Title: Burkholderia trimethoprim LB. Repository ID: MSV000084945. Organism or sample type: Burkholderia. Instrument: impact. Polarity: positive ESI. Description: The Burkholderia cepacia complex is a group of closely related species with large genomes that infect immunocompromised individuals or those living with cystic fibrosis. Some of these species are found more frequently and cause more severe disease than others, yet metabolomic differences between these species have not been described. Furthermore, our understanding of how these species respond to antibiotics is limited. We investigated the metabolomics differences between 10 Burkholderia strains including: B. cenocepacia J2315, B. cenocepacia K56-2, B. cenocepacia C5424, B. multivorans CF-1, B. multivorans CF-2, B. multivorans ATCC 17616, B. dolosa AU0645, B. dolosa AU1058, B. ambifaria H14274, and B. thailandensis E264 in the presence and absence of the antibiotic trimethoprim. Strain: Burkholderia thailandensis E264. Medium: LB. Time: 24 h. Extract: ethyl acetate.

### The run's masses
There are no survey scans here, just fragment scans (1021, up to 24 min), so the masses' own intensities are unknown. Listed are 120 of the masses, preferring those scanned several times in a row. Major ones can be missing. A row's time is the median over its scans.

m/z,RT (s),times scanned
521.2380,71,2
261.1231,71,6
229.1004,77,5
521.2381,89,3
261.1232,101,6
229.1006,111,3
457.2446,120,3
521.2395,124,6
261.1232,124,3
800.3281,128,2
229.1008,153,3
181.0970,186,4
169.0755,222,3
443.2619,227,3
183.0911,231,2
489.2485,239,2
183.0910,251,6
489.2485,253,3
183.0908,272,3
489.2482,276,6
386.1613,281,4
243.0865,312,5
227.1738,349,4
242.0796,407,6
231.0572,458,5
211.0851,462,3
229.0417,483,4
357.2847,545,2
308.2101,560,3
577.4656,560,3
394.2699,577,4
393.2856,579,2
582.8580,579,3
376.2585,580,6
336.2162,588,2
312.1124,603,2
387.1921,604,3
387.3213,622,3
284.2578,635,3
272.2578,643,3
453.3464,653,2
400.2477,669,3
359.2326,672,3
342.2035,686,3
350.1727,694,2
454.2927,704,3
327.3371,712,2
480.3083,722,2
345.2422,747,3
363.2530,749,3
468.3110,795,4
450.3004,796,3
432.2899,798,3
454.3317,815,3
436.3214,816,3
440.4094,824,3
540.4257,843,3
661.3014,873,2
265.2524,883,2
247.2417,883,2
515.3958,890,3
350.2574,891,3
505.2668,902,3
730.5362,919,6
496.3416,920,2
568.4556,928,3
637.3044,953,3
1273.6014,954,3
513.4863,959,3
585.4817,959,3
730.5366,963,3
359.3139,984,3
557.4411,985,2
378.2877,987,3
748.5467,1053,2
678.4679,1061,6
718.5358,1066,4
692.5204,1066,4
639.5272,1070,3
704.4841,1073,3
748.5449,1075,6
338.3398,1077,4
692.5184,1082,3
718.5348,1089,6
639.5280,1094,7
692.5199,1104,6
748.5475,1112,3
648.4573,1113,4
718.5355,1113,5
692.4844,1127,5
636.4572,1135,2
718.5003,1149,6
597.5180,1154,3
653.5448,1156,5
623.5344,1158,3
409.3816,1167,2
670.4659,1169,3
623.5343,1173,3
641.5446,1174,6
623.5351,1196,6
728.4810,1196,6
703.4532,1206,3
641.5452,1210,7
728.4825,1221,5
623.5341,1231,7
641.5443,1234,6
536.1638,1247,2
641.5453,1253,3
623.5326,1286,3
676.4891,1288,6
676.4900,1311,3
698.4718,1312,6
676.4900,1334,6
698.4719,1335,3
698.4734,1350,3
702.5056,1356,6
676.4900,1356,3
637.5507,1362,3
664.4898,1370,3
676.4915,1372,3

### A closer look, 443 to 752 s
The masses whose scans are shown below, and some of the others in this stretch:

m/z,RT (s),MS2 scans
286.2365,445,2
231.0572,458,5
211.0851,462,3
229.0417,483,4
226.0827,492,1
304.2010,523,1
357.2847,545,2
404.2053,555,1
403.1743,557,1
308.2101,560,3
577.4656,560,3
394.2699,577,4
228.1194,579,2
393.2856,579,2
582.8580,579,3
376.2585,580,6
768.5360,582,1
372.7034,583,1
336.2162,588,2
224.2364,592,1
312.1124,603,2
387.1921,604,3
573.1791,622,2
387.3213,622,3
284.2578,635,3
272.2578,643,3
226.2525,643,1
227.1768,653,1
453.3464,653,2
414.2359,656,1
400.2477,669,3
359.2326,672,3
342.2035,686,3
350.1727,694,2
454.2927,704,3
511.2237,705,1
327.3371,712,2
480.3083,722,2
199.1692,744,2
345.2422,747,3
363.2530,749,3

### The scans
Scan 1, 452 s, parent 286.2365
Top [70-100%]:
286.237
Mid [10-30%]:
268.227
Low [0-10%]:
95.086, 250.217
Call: Likely formula C16H31NO3 ([M+H]+, ion C16H32NO3+).
Peak formulas, by exact mass:
95.086: C7H11+
250.217: C16H28NO+ (2 H2O lost)
268.227: C16H30NO2+ (H2O lost)
286.237: C16H32NO3+ (precursor)
Candidates for C16H31NO3 [M+H]+, with the chance of each:
5-amino-6-cyclohexyl-4-hydroxy-2-isobutyl-hexanoic acid, CC(C)CC(CC(O)C(N)CC1CCCCC1)C(=O)O: 0.15
10-hydroxy-11-piperidin-1-ylundecanoic acid, O=C(O)CCCCCCCCC(O)CN1CCCCC1: 0.07
CC(C)CC(CC(=O)C(CO)NC(C)C)C(=O)C(C)C: 0.05
not listed: 0.73

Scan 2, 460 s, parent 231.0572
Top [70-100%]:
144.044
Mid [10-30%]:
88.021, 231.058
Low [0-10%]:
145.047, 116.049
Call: [M+H]+ of C12H10N2OS; best candidate, uncertain: 3-(4,5-dihydro-1,3-thiazole-2-carbonyl)-1H-indole, O=C(C1=NCCS1)c1c[nH]c2ccccc12.
Peak formulas, by exact mass:
88.021: C3H6NS+
116.049: C8H6N+
144.044: C9H6NO+ (C3H5NS lost)
231.058: C12H11N2OS+ (precursor)
Candidates for C12H10N2OS [M+H]+, with the chance of each:
3-(4,5-dihydro-1,3-thiazole-2-carbonyl)-1H-indole, O=C(C1=NCCS1)c1c[nH]c2ccccc12: 0.56
not listed: 0.44

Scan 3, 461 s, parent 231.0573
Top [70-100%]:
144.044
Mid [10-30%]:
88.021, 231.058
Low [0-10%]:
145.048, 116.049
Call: [M+H]+ of C12H10N2OS; best candidate, uncertain: 3-(4,5-dihydro-1,3-thiazole-2-carbonyl)-1H-indole, O=C(C1=NCCS1)c1c[nH]c2ccccc12.
Peak formulas, by exact mass:
88.021: C3H6NS+
116.049: C8H6N+
144.044: C9H6NO+ (C3H5NS lost)
231.058: C12H11N2OS+ (precursor)
Candidates for C12H10N2OS [M+H]+, with the chance of each:
3-(4,5-dihydro-1,3-thiazole-2-carbonyl)-1H-indole, O=C(C1=NCCS1)c1c[nH]c2ccccc12: 0.56
not listed: 0.44

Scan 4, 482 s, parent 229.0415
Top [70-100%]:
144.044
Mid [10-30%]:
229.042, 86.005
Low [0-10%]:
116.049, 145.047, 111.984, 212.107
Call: Likely formula C12H8N2OS ([M+H]+, ion C12H9N2OS+).
Peak formulas, by exact mass:
86.005: C3H4NS+
116.049: C8H6N+
144.044: C9H6NO+ (C3H3NS lost)
229.042: C12H9N2OS+ (precursor)

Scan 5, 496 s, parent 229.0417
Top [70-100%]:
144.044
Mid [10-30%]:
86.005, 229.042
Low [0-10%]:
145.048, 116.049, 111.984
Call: Likely formula C12H8N2OS ([M+H]+, ion C12H9N2OS+).
Peak formulas, by exact mass:
86.005: C3H4NS+
116.049: C8H6N+
144.044: C9H6NO+ (C3H3NS lost)
229.042: C12H9N2OS+ (precursor)

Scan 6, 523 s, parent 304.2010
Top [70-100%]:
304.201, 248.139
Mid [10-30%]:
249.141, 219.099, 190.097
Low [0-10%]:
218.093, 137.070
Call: Likely formula C17H25N3O2 ([M+H]+, ion C17H26N3O2+).
Peak formulas, by exact mass:
137.070: C7H9N2O+
190.097: C10H12N3O+
218.093: C11H12N3O2+ (C6H14 lost)
248.139: C13H18N3O2+ (C4H8 lost)
304.201: C17H26N3O2+ (precursor)

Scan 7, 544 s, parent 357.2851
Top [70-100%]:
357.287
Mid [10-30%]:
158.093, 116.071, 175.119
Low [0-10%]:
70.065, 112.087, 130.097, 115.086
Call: [M+H]+ of C18H36N4O3. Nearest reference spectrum Arg-C12:0, CCCCCCCCCCCC(=O)NC(CCCN=C(N)N)C(=O)O; the fit is partial, so an isomer is as likely. Chain isomers are possible.
Peak formulas, by exact mass:
70.065: C4H8N+
112.087: C5H10N3+
115.086: C5H11N2O+
116.071: C5H10NO2+
130.097: C5H12N3O+
158.093: C6H12N3O2+
175.119: C6H15N4O2+
357.287: C18H37N4O3+ (precursor)

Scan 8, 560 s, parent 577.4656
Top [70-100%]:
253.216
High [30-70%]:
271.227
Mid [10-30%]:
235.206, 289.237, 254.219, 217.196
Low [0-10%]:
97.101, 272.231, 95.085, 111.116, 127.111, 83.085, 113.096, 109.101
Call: Composition C32H65O8+; not identified further.
Peak formulas, by exact mass:
83.085: C6H11+
95.085: C7H11+
97.101: C7H13+
109.101: C8H13+
111.116: C8H15+
113.096: C7H13O+
127.111: C8H15O+
217.196: C16H25+
235.206: C16H27O+
253.216: C16H29O2+
271.227: C16H31O3+
289.237: C16H33O4+

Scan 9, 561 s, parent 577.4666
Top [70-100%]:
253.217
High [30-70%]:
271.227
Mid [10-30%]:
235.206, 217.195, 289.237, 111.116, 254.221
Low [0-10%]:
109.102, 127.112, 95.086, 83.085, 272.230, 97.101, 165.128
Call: Composition C32H65O8+; not identified further.
Peak formulas, by exact mass:
83.085: C6H11+
95.086: C7H11+
97.101: C7H13+
109.102: C8H13+
111.116: C8H15+
127.112: C8H15O+
165.128: C11H17O+
217.195: C16H25+
235.206: C16H27O+
253.217: C16H29O2+
271.227: C16H31O3+
289.237: C16H33O4+

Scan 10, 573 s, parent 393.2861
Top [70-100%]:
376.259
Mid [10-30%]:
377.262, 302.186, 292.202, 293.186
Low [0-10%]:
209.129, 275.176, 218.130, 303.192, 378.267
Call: [M+NH4]+ of C21H33N3O3; best candidate, uncertain: CC(C)(C)C(=O)Nc1cc(NC(=O)C(C)(C)C)cc(NC(=O)C(C)(C)C)c1.
Peak formulas, by exact mass:
209.129: C11H17N2O2+
275.176: C16H23N2O2+
292.202: C16H26N3O2+
293.186: C16H25N2O3+
376.259: C21H34N3O3+ (NH3 lost)
Candidates for C21H33N3O3 [M+NH4]+, with the chance of each:
CC(C)(C)C(=O)Nc1cc(NC(=O)C(C)(C)C)cc(NC(=O)C(C)(C)C)c1: 0.51
N-[3,5-bis(2-methylbutanoylamino)phenyl]-2-methylbutanamide, CCC(C)C(=O)Nc1cc(NC(=O)C(C)CC)cc(NC(=O)C(C)CC)c1: 0.05
not listed: 0.44

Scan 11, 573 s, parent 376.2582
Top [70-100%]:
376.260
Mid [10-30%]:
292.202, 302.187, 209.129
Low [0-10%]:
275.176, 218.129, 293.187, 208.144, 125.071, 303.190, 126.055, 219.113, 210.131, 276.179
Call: Elutes with scan 10, and together they fit one molecule, C21H33N3O3, as [M+NH4]+ there and [M+H]+ here. [M+H]+ of C21H33N3O3, probably CC(C)(C)C(=O)Nc1cc(NC(=O)C(C)(C)C)cc(NC(=O)C(C)(C)C)c1.
Peak formulas, by exact mass:
125.071: C6H9N2O+
126.055: C6H8NO2+
208.144: C11H18N3O+
209.129: C11H17N2O2+
218.129: C12H16N3O+
219.113: C12H15N2O2+
275.176: C16H23N2O2+ (piece *c1cc(NC(=O)C(C)(C)C)cc(NC(=O)C(C)(C)C)c1)
302.187: C17H24N3O2+ (C4H10O lost)
376.260: C21H34N3O3+ (precursor)
Candidates for C21H33N3O3 [M+H]+, with the chance of each:
CC(C)(C)C(=O)Nc1cc(NC(=O)C(C)(C)C)cc(NC(=O)C(C)(C)C)c1: 0.71
not listed: 0.29

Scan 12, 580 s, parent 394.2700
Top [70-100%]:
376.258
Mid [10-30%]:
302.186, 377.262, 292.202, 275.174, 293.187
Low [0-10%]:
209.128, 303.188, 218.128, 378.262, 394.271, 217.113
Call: Likely formula C21H35N3O4 ([M+H]+, ion C21H36N3O4+).
Peak formulas, by exact mass:
209.128: C11H17N2O2+
218.128: C12H16N3O+
275.174: C16H23N2O2+
292.202: C16H26N3O2+
293.187: C16H25N2O3+
376.258: C21H34N3O3+ (H2O lost)
394.271: C21H36N3O4+ (precursor)
Candidates for C21H35N3O4 [M+H]+, with the chance of each:
CC(C)(C)C(=O)NCC1OC(Cc2cc(CN3CCCCC3)on2)CCC1O (in silico): 0.10
not listed: 0.90

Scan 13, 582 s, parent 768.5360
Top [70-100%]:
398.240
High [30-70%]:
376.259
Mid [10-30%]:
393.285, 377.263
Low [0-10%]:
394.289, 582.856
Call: Comes out with scan 11, and together they fit one molecule, C21H33N3O3, as [M+H]+ there and [2M+NH4]+ here. [2M+NH4]+ of C21H33N3O3; best candidate, uncertain: CC(C)(C)C(=O)Nc1cc(NC(=O)C(C)(C)C)cc(NC(=O)C(C)(C)C)c1. Another ion of the same compound would help confirm this.

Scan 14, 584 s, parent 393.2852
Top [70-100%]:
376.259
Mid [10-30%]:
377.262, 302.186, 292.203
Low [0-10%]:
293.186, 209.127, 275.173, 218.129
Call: Appears at about the same time as scan 11, and together they fit one molecule, C21H33N3O3, as [M+H]+ there and [M+NH4]+ here. The ion is then C21H37N4O3+.
Peak formulas, by exact mass:
209.127: C11H17N2O2+
218.129: C12H16N3O+
275.173: C16H23N2O2+
292.203: C16H26N3O2+
293.186: C16H25N2O3+
376.259: C21H34N3O3+ (NH3 lost)

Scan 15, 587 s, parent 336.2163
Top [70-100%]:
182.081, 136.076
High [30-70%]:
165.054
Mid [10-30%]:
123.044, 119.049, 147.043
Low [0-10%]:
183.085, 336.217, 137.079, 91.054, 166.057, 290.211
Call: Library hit: C10:0 N-Acyl Tyrosine; C19H29NO4; [M+H]+; CCCCCCCCCC(=O)NC(Cc1ccc(O)cc1)C(=O)O.
Peak formulas, by exact mass:
91.054: C7H7+ benzyl/tropylium
119.049: C8H7O+
123.044: C7H7O2+
136.076: C8H10NO+ tyrosine immonium
147.043: C9H7O2+
165.054: C9H9O3+ (piece *C(Cc1ccc(O)cc1)C(=O)O)
182.081: C9H12NO3+ (piece *NC(Cc1ccc(O)cc1)C(=O)O)
290.211: C18H28NO2+ (CH2O2 lost)
336.217: C19H30NO4+ (precursor)

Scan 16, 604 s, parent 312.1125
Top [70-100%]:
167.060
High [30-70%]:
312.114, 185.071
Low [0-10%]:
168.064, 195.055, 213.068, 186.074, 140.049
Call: Likely formula C20H13N3O ([M+H]+, ion C20H14N3O+).
Peak formulas, by exact mass:
140.049: C10H6N+
167.060: C11H7N2+
185.071: C11H9N2O+
195.055: C12H7N2O+
213.068: C17H9+ (C3H5N3O lost)
312.114: C20H14N3O+ (precursor)
Candidates for C20H13N3O [M+H]+, with the chance of each:
(1H-Indol-3-yl)(9H-pyrido[3,4-b]indol-1-yl)methanone, O=C(c1c[nH]c2ccccc12)c1nccc2c1[nH]c1ccccc12: 0.50
Marinoquinoline F, O=C(c1c[nH]c2ccccc12)c1nc2ccccc2c2cc[nH]c12: 0.12
not listed: 0.38

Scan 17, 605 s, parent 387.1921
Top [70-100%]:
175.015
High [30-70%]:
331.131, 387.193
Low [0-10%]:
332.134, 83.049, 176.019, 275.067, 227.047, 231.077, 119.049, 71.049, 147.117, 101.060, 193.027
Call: Best ion formula, uncertain: C19H32O6P+.
Peak formulas, by exact mass:
71.049: C4H7O+
83.049: C5H7O+
119.049: C8H7O+
147.117: C11H15+
175.015: C6H8O4P+
227.047: C10H12O4P+
231.077: C10H16O4P+
275.067: C11H16O6P+
331.131: C15H24O6P+ (C4H8 lost)
387.193: C19H32O6P+ (precursor)
Candidates for C19H31O6P [M+H]+, with the chance of each:
CC(C)(C)c1ccc(OP2(=O)OCC(CO)(CO)CO2)c(C(C)(C)C)c1 (in silico): 0.18
not listed: 0.82

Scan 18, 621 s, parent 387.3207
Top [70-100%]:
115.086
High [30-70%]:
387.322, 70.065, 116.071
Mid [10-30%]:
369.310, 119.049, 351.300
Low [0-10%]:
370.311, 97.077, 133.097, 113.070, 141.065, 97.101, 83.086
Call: Tentative: 3-hydroxyhexadecanoyl ornithine (C21H42N2O4, [M+H]+), CCCCCCCCCCCCCC(O)CC(=O)NC(CCCN)C(=O)O, or a close isomer. The spectrum does not separate it from (3-hydroxypentadecanoyl)lysine.
Peak formulas, by exact mass:
70.065: C4H8N+
83.086: C6H11+
97.101: C7H13+
113.070: C5H9N2O+
115.086: C5H11N2O+
116.071: C5H10NO2+
133.097: C5H13N2O2+
351.300: C21H39N2O2+ (2 H2O lost)
369.310: C21H41N2O3+ (H2O lost)
387.322: C21H43N2O4+ (precursor)

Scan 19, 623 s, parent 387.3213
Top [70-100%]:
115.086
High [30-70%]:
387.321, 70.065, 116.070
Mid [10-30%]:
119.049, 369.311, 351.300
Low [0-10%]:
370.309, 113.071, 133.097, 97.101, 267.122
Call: Likely formula C21H42N2O4 ([M+H]+, ion C21H43N2O4+). Class: Carboxylic acids and derivatives.
Peak formulas, by exact mass:
70.065: C4H8N+
97.101: C7H13+
113.071: C5H9N2O+
115.086: C5H11N2O+
116.070: C5H10NO2+
119.049: C8H7O+
133.097: C5H13N2O2+
351.300: C21H39N2O2+ (2 H2O lost)
369.311: C21H41N2O3+ (H2O lost)
387.321: C21H43N2O4+ (precursor)

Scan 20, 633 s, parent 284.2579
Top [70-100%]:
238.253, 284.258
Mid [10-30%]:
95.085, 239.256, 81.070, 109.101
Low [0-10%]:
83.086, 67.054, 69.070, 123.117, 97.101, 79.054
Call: Likely formula C17H33NO2 ([M+H]+, ion C17H34NO2+).
Peak formulas, by exact mass:
67.054: C5H7+
69.070: C5H9+
81.070: C6H9+
83.086: C6H11+
95.085: C7H11+
109.101: C8H13+
123.117: C9H15+
238.253: C16H32N+ (CH2O2 lost)
284.258: C17H34NO2+ (precursor)
Candidates for C17H33NO2 [M+H]+, with the chance of each:
CCCCCCCCCCCC1CCCC(C(=O)O)N1 (in silico): 0.09
CCCCCCC=CCCCCCCCC(N)C(=O)O (in silico): 0.08
5-dodecylpyrrolidine-2-carboxylic acid, CCCCCCCCCCCCC1CCC(C(=O)O)N1: 0.08
not listed: 0.75

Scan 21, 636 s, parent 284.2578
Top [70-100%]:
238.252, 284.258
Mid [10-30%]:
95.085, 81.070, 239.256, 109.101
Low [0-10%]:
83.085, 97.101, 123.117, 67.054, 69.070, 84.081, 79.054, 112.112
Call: Likely formula C17H33NO2 ([M+H]+, ion C17H34NO2+).
Peak formulas, by exact mass:
67.054: C5H7+
69.070: C5H9+
81.070: C6H9+
83.085: C6H11+
95.085: C7H11+
97.101: C7H13+
109.101: C8H13+
123.117: C9H15+
238.252: C16H32N+ (CH2O2 lost)
284.258: C17H34NO2+ (precursor)
Candidates for C17H33NO2 [M+H]+, with the chance of each:
CCCCCCCCCCCC1CCCC(C(=O)O)N1 (in silico): 0.09
CCCCCCC=CCCCCCCCC(N)C(=O)O (in silico): 0.08
5-dodecylpyrrolidine-2-carboxylic acid, CCCCCCCCCCCCC1CCC(C(=O)O)N1: 0.08
not listed: 0.75

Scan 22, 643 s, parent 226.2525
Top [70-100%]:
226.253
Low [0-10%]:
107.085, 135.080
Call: Composition C15H32N+; not identified further. This scan alone may not settle the call.

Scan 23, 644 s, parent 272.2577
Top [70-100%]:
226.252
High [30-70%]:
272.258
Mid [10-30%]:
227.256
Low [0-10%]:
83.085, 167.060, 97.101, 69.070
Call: [M+H]+ of C16H33NO2; a weak lead is 2-aminohexadecanoic acid, CCCCCCCCCCCCCCC(N)C(=O)O or something close to it.
Peak formulas, by exact mass:
83.085: C6H11+
226.252: C15H32N+ (CH2O2 lost)
272.258: C16H34NO2+ (precursor)

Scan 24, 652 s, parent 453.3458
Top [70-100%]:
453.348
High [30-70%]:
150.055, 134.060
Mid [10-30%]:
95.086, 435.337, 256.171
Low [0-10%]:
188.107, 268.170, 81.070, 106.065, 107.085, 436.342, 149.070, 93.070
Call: Composition C29H45N2O2+; not identified further.
Peak formulas, by exact mass:
81.070: C6H9+
93.070: C7H9+
95.086: C7H11+
106.065: C7H8N+
107.085: C8H11+
134.060: C8H8NO+
149.070: C8H9N2O+
150.055: C8H8NO2+
188.107: C12H14NO+
256.171: C17H22NO+
268.170: C18H22NO+
435.337: C29H43N2O+ (H2O lost)
453.348: C29H45N2O2+ (precursor)

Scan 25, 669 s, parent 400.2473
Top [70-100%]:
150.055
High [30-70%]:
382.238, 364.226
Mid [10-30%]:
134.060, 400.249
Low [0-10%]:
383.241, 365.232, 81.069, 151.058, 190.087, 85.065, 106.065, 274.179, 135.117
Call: Likely formula C24H33NO4 ([M+H]+, ion C24H34NO4+).
Peak formulas, by exact mass:
81.069: C6H9+
85.065: C5H9O+
106.065: C7H8N+
134.060: C8H8NO+
150.055: C8H8NO2+
190.087: C11H12NO2+
274.179: C17H24NO2+
364.226: C24H30NO2+ (2 H2O lost)
382.238: C24H32NO3+ (H2O lost)
400.249: C24H34NO4+ (precursor)
Candidates for C24H33NO4 [M+H]+, with the chance of each:
CC(=CCCC(C)=CCc1cc(C(=O)O)ccc1N)CCC=C(C)CCC(=O)O (in silico): 0.17
not listed: 0.83

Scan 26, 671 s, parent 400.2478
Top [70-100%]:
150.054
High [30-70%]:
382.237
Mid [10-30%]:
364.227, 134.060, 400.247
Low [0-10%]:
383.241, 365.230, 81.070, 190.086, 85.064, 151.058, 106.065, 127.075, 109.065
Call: Likely formula C24H33NO4 ([M+H]+, ion C24H34NO4+).
Peak formulas, by exact mass:
81.070: C6H9+
85.064: C5H9O+
106.065: C7H8N+
127.075: C7H11O2+
134.060: C8H8NO+
150.054: C8H8NO2+
190.086: C11H12NO2+
364.227: C24H30NO2+ (2 H2O lost)
382.237: C24H32NO3+ (H2O lost)
400.247: C24H34NO4+ (precursor)
Candidates for C24H33NO4 [M+H]+, with the chance of each:
CC(=CCCC(C)=CCc1cc(C(=O)O)ccc1N)CCC=C(C)CCC(=O)O (in silico): 0.17
not listed: 0.83

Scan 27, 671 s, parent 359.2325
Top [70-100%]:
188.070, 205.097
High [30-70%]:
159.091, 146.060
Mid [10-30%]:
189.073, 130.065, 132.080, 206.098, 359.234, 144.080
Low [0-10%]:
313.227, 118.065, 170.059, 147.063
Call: C10:0 N-Acyl Tryptophan, C21H30N2O3, [M+H]+, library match (level 2). SMILES C(CCCCC)CCCC(=O)NC(Cc1c[nH]c2ccccc12)C(=O)O.
Peak formulas, by exact mass:
118.065: C8H8N+ (piece *c1c[nH]c2ccccc12)
130.065: C9H8N+ indolylmethyl (quinolinium)
132.080: C9H10N+ (piece *Cc1c[nH]c2ccccc12)
144.080: C10H10N+
146.060: C9H8NO+
159.091: C10H11N2+ tryptophan immonium
170.059: C11H8NO+
188.070: C11H10NO2+ (piece *C(Cc1c[nH]c2ccccc12)C(=O)O)
205.097: C11H13N2O2+ (piece *NC(Cc1c[nH]c2ccccc12)C(=O)O)
313.227: C20H29N2O+ (CH2O2 lost)
359.234: C21H31N2O3+ (precursor)

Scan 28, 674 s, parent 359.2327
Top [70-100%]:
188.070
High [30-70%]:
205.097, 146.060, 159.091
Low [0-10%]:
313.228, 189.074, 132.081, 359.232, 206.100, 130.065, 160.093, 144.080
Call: [M+H]+, C21H30N2O3, CCCCCCCCCC(=O)NC(Cc1c[nH]c2ccccc12)C(=O)O, C10:0 N-Acyl Tryptophan [level 2].
Peak formulas, by exact mass:
130.065: C9H8N+ indolylmethyl (quinolinium)
132.081: C9H10N+ (piece *Cc1c[nH]c2ccccc12)
144.080: C10H10N+
146.060: C9H8NO+
159.091: C10H11N2+ tryptophan immonium
188.070: C11H10NO2+ (piece *C(Cc1c[nH]c2ccccc12)C(=O)O)
205.097: C11H13N2O2+ (piece *NC(Cc1c[nH]c2ccccc12)C(=O)O)
313.228: C20H29N2O+ (CH2O2 lost)
359.232: C21H31N2O3+ (precursor)

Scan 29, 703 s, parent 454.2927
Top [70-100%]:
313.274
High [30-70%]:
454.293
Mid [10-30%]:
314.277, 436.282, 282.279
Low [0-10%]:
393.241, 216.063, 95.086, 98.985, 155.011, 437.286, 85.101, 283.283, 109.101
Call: LPE 16:0, C21H44NO7P, [M+H]+; lysophosphatidylethanolamine by its class-specific fragments.
Peak formulas, by exact mass:
95.086: C7H11+
282.279: C18H36NO+
313.274: C19H37O3+
393.241: C19H38O6P+ (C2H7NO lost)
436.282: C21H43NO6P+ (H2O lost)
454.293: C21H45NO7P+ (precursor)

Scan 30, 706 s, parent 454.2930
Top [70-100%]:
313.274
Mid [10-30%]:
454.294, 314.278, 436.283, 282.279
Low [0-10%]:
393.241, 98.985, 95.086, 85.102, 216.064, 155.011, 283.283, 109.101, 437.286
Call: [M+H]+ of LPE 16:0, C21H44NO7P (rule-based lipid annotation).
Peak formulas, by exact mass:
85.102: C6H13+
95.086: C7H11+
98.985: H4O4P+
282.279: C18H36NO+
313.274: C19H37O3+
393.241: C19H38O6P+ (C2H7NO lost)
436.283: C21H43NO6P+ (H2O lost)
454.294: C21H45NO7P+ (precursor)

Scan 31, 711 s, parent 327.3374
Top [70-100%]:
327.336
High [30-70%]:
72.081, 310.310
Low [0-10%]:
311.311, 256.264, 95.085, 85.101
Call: Tentative: palmitoylputrescine (C20H42N2O, [M+H]+), CCCCCCCCCCCCCCCC(=O)NCCCCN, or a close isomer. The spectrum does not place double bonds or branches.
Peak formulas, by exact mass:
72.081: C4H10N+
85.101: C6H13+
95.085: C7H11+
256.264: C16H34NO+ (C4H9N lost)
310.310: C20H40NO+ (NH3 lost)
327.336: C20H43N2O+ (precursor)

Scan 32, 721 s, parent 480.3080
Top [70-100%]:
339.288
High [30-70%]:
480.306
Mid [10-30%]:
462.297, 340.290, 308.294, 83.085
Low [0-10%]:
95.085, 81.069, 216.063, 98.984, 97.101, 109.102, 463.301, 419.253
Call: [M+H]+ of LPE 18:1, C23H46NO7P (rule-based lipid annotation).
Peak formulas, by exact mass:
81.069: C6H9+
83.085: C6H11+
95.085: C7H11+
97.101: C7H13+
98.984: H4O4P+
109.102: C8H13+
308.294: C20H38NO+
339.288: C21H39O3+
419.253: C21H40O6P+ (C2H7NO lost)
462.297: C23H45NO6P+ (H2O lost)
480.306: C23H47NO7P+ (precursor)

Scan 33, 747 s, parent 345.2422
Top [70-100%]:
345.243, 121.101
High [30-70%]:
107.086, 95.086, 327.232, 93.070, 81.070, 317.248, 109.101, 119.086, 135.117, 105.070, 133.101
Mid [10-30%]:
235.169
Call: Level 3: related to the [M+H-H2O]+ ion of Agatholal, C=C1CCC2C(C)(C=O)CCCC2(C)C1CCC(C)=CCO, with +C2H2O2 (+58.0055 Da). (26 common, 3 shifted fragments) That gives C22H33O3+. The scaffold is a hypothesis.
Peak formulas, by exact mass:
81.070: C6H9+
93.070: C7H9+
95.086: C7H11+
105.070: C8H9+
107.086: C8H11+
109.101: C8H13+
119.086: C9H11+
121.101: C9H13+
133.101: C10H13+
135.117: C10H15+
235.169: C15H23O2+
317.248: C21H33O2+ (CO lost)
327.232: C22H31O2+ (H2O lost)
345.243: C22H33O3+ (precursor)

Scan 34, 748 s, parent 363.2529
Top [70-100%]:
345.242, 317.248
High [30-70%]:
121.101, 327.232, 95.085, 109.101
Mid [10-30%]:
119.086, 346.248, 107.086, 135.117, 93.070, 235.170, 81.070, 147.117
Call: Composition C22H35O4+; not identified further.
Peak formulas, by exact mass:
81.070: C6H9+
93.070: C7H9+
95.085: C7H11+
107.086: C8H11+
109.101: C8H13+
119.086: C9H11+
121.101: C9H13+
135.117: C10H15+
147.117: C11H15+
235.170: C15H23O2+
317.248: C21H33O2+ (CH2O2 lost)
327.232: C22H31O2+ (2 H2O lost)
345.242: C22H33O3+ (H2O lost)

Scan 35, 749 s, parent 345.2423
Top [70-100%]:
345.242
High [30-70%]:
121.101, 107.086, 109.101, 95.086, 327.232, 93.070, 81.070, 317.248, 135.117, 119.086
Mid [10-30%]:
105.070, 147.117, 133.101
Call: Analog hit: a known compound | CC(C(=O)O)C1CCC2(C)C3C(=O)C=C4C(CCC(=O)C4(C)C)C3(C)CCC12C | [M+H]+ | delta -56.0262 | -C3H4O. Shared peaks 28, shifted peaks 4. Likely C22H32O3, observed as [M+H]+. The scaffold is a hypothesis.
Peak formulas, by exact mass:
81.070: C6H9+
93.070: C7H9+
95.086: C7H11+
105.070: C8H9+
107.086: C8H11+
109.101: C8H13+
119.086: C9H11+
121.101: C9H13+
133.101: C10H13+
135.117: C10H15+
147.117: C11H15+
327.232: C22H31O2+ (H2O lost)
345.242: C22H33O3+ (precursor)

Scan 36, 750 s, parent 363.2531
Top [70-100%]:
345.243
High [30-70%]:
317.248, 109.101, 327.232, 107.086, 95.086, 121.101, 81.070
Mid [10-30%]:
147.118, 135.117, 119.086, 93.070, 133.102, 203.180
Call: Composition C22H35O4+; not identified further.
Peak formulas, by exact mass:
81.070: C6H9+
93.070: C7H9+
95.086: C7H11+
107.086: C8H11+
109.101: C8H13+
119.086: C9H11+
121.101: C9H13+
133.102: C10H13+
135.117: C10H15+
147.118: C11H15+
203.180: C15H23+
317.248: C21H33O2+ (CH2O2 lost)
327.232: C22H31O2+ (2 H2O lost)
345.243: C22H33O3+ (H2O lost)

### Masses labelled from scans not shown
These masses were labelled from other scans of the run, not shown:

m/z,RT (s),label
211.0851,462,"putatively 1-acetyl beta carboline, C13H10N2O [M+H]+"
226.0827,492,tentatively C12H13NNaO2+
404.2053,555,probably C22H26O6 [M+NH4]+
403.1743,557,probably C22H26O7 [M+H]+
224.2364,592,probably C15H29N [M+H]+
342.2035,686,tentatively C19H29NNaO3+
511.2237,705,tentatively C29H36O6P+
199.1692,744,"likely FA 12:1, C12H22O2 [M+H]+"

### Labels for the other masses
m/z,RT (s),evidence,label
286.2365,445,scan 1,probably C16H31NO3 [M+H]+
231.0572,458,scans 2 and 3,"tentatively 3-(4,5-dihydro-1,3-thiazole-2-carbonyl)-1H-indole, C12H10N2OS [M+H]+"
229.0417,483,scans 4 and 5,probably C12H8N2OS [M+H]+
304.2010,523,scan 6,probably C17H25N3O2 [M+H]+
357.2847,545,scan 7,"tentatively Arg-C12:0 or an isomer, C18H36N4O3 [M+H]+"
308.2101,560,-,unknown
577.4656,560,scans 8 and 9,C32H65O8+
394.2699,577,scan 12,probably C21H35N3O4 [M+H]+
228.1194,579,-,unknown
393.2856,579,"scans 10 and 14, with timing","probably [M+NH4]+ of the molecule that gives 376.2585 (C21H33N3O3), usually a lab contaminant"
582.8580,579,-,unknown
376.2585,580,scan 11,"likely CC(C)(C)C(=O)Nc1cc(NC(=O)C(C)(C)C)cc(NC(=O)C(C)(C)C)c1, C21H33N3O3 [M+H]+, usually a lab contaminant"
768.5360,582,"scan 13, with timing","probably [2M+NH4]+ of the molecule that gives 376.2585 (C21H33N3O3), usually a lab contaminant"
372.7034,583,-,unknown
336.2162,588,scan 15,"putatively C10:0 N-Acyl Tyrosine, C19H29NO4 [M+H]+"
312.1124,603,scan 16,probably C20H13N3O [M+H]+
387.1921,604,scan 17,tentatively C19H32O6P+
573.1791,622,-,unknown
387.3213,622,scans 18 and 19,"tentatively 3-hydroxyhexadecanoyl ornithine or an isomer, C21H42N2O4 [M+H]+"
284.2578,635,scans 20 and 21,probably C17H33NO2 [M+H]+
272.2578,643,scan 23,"tentatively 2-aminohexadecanoic acid or an isomer, C16H33NO2 [M+H]+"
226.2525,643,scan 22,probably C15H32N+
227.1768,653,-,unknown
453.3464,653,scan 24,C29H45N2O2+
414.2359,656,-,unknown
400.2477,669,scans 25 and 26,probably C24H33NO4 [M+H]+
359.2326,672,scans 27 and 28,"putatively C10:0 N-Acyl Tryptophan, C21H30N2O3 [M+H]+"
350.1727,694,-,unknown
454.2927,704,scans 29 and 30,"LPE 16:0, C21H44NO7P [M+H]+"
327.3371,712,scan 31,"tentatively palmitoylputrescine or an isomer, C20H42N2O [M+H]+"
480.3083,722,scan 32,"LPE 18:1, C23H46NO7P [M+H]+"
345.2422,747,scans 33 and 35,probably C22H32O3 [M+H]+
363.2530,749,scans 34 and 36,C22H35O4+

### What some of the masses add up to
- At 580 s, 3 masses probably come from one molecule, likely CC(C)(C)C(=O)Nc1cc(NC(=O)C(C)(C)C)cc(NC(=O)C(C)(C)C)c1 (C21H33N3O3), usually a lab contaminant: 376.2585 [M+H]+, 393.2856 [M+NH4]+ and 768.5360 [2M+NH4]+.